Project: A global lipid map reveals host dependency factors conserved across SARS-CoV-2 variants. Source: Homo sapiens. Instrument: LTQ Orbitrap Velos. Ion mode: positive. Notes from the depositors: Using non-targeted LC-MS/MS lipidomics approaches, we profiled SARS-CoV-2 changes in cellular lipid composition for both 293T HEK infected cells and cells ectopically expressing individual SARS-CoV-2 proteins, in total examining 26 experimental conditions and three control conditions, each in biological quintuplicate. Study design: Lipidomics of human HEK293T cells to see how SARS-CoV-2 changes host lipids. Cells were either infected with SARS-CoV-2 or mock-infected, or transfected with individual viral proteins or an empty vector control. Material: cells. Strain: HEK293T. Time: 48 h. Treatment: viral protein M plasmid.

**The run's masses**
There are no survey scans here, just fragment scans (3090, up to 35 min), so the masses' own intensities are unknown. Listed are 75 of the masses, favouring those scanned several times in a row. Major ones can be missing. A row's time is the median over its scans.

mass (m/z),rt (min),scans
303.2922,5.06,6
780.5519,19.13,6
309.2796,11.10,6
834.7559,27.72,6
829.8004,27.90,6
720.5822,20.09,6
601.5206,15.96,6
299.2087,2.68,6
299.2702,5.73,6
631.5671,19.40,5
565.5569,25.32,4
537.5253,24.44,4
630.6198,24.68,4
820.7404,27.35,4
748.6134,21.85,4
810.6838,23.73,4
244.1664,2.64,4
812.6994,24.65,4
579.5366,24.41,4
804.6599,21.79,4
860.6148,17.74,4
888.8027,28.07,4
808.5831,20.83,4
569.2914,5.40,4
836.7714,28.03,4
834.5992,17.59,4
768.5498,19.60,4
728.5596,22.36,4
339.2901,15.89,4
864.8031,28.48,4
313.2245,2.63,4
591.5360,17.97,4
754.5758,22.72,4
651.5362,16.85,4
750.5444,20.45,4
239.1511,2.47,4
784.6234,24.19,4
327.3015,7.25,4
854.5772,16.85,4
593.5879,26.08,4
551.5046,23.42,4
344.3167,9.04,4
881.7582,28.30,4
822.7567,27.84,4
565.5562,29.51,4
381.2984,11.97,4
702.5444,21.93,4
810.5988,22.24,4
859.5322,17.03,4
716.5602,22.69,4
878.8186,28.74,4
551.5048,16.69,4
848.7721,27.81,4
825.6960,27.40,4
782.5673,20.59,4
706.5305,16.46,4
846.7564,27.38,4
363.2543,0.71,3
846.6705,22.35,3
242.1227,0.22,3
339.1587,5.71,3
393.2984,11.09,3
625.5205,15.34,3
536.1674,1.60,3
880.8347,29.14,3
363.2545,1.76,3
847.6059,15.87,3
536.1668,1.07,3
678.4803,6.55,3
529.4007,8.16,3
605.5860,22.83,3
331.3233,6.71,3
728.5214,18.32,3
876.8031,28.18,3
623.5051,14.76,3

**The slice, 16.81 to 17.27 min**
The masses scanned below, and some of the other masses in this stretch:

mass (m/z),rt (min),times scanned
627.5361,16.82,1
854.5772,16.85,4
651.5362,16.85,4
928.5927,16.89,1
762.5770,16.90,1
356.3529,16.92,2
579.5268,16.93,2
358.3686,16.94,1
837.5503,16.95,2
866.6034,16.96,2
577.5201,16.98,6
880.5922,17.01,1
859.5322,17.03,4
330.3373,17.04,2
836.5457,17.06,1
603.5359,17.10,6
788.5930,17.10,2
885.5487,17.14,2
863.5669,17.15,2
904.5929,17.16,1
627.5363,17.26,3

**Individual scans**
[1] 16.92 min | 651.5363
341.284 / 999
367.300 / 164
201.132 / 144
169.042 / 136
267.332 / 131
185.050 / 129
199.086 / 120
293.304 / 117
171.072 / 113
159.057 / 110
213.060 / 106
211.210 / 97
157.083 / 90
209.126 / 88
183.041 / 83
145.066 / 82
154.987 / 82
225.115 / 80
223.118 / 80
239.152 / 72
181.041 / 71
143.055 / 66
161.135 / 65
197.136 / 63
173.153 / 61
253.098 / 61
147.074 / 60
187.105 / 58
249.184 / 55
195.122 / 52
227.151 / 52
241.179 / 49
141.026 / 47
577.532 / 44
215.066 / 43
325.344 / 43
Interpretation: Best ion formula, uncertain: C43H71O4+. This scan alone may not settle the call.
Fragment ions:
  145.066 C10H9O+
  173.153 C10H21O2+
  341.284 C24H37O+
  367.300 C26H39O+

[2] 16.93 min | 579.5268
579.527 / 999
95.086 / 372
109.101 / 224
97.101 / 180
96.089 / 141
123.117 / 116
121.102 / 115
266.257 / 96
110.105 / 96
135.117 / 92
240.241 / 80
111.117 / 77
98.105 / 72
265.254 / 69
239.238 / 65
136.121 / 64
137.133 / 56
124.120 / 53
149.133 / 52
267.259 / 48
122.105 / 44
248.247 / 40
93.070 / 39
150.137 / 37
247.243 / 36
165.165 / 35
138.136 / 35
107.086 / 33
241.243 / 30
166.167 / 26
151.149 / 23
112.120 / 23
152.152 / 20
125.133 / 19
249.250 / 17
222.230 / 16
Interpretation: Low-mass fragments fit 165.165 C12H21+, 151.149 C11H19+, 149.133 C11H17+, 137.133 C10H17+, 135.117 C10H15+, 125.133 C9H17+, 123.117 C9H15+, 121.102 C9H13+, 111.117 C8H15+, 109.101 C8H13+, 107.086 C8H11+, 97.101 C7H13+, 95.086 C7H11+, 93.070 C7H9+.

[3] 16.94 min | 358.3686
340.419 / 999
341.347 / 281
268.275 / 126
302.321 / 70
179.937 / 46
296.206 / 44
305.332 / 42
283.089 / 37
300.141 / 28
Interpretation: Ion formula C22H48NO2+; adduct and structure open.

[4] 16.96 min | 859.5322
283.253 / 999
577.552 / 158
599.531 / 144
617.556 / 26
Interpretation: Best ion formula, uncertain: C43H81NaO13P+. This scan alone may not settle the call.
Fragment ions:
  577.552 C36H74NaO3+

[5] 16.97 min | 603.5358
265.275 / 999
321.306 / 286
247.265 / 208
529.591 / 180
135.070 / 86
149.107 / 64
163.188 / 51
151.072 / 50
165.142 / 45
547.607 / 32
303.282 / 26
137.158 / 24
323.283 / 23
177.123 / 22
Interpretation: Best ion formula, uncertain: C39H71O4+. Some main peaks are unassigned, so the spectrum may be mixed.

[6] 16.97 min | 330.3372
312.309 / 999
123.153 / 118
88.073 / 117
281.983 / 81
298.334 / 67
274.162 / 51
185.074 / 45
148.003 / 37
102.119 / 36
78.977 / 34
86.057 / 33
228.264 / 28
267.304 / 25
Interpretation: Best ion formula, uncertain: C20H44NO2+. Some main peaks are unassigned, so the spectrum may be mixed.

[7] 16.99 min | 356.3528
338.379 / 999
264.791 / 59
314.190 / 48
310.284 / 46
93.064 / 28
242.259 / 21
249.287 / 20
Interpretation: Ion formula C22H46NO2+; adduct and structure open. Some main peaks are unassigned, so the spectrum may be mixed.

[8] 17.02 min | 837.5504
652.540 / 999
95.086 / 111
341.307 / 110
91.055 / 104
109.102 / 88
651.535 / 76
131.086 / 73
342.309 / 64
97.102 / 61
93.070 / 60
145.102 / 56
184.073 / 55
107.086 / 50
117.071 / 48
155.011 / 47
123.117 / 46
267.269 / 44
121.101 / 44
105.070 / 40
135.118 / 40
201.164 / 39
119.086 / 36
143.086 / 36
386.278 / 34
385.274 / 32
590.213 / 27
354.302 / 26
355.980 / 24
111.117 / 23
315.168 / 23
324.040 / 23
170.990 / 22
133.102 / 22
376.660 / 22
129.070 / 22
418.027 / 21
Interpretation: Ion formula C46H79NO10P+; adduct and structure open. The selected precursor is its M+1 isotope peak.

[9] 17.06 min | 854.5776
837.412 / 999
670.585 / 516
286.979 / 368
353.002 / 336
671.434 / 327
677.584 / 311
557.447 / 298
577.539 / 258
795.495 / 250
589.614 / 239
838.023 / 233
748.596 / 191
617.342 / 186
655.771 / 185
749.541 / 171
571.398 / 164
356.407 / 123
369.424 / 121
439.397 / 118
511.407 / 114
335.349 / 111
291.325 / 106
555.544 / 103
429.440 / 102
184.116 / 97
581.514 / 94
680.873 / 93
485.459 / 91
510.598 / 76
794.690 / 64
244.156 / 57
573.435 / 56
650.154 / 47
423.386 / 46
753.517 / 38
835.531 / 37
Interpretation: Best ion formula, uncertain: C43H85NO13P+.

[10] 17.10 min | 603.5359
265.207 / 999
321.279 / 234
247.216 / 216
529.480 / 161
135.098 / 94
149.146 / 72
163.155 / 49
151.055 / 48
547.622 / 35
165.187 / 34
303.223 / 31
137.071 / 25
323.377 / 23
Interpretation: Best ion formula, uncertain: C39H71O4+. Some main peaks are unassigned, so the spectrum may be mixed.

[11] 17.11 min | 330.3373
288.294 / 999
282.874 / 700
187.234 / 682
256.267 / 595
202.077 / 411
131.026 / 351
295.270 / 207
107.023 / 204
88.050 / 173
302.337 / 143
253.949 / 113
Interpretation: Best ion formula, uncertain: C20H44NO2+. Some main peaks are unassigned, so the spectrum may be mixed.

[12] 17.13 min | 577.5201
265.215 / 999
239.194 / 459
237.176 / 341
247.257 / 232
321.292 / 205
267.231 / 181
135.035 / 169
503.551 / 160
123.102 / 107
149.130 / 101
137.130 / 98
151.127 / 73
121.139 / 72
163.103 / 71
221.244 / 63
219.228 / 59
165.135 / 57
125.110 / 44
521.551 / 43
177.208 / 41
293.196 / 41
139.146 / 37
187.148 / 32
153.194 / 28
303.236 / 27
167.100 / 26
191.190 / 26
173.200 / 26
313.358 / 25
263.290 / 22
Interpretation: Best ion formula, uncertain: C37H69O4+. Some main peaks are unassigned, so the spectrum may be mixed.

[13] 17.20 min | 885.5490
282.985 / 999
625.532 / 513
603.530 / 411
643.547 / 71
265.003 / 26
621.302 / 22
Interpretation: Ion C45H83NaO13P+, likely [M+Na]+ of C45H83O13P; structure open. This scan alone may not settle the call.

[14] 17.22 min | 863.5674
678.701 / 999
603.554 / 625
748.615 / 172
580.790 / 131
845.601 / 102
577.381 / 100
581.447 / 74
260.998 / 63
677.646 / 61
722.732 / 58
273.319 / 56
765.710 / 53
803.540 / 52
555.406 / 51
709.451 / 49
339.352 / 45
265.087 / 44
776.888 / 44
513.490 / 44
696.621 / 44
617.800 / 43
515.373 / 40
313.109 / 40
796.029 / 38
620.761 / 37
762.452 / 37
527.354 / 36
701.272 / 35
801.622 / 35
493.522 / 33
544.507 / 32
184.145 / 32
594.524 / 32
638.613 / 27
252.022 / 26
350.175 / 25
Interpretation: Comes out with scan 13, and the two masses fit one molecule, C45H83O13P, as [M+Na]+ there and [M+H]+ here. The ion is then C45H84O13P+.

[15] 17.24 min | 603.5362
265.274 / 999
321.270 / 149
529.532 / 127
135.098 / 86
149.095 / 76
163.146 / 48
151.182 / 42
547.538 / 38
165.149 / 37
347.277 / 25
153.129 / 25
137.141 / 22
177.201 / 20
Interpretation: Ion formula C39H71O4+; adduct and structure open. This scan alone may not settle the call. Some main peaks are unassigned, so the spectrum may be mixed.

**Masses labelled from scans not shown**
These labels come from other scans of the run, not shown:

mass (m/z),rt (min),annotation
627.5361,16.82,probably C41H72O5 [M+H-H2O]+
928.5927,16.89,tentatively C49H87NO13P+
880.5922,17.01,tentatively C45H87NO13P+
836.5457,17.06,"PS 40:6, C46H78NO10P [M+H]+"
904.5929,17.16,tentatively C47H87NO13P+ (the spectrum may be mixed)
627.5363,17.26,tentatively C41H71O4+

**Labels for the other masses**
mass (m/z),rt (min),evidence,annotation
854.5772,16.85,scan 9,tentatively C43H85NO13P+
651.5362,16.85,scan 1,tentatively C43H71O4+
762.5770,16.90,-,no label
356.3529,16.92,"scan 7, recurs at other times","probably C22H46NO2+ (the spectrum may be mixed) (perhaps background, or a peak's tail)"
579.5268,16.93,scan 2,no label
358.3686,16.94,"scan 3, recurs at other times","probably C22H48NO2+ (perhaps background, or a peak's tail)"
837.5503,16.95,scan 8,perhaps an isotope peak of C46H79NO10P+
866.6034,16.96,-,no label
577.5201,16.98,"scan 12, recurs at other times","tentatively C37H69O4+ (the spectrum may be mixed) (perhaps background, or a peak's tail)"
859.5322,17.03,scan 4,tentatively C43H81NaO13P+
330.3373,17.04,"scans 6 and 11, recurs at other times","tentatively C20H44NO2+ (the spectrum may be mixed) (perhaps background, or a peak's tail)"
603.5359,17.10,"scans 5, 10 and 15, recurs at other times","tentatively C39H71O4+ (the spectrum may be mixed) (perhaps background, or a peak's tail)"
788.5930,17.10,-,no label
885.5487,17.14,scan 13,probably C45H83O13P [M+Na]+
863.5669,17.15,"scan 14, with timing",probably [M+H]+ of the molecule that gives 885.5487 (C45H83O13P)

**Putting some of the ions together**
- At 17.14 min, 2 masses probably come from one molecule, C45H83O13P: 885.5487 [M+Na]+ and 863.5669 [M+H]+.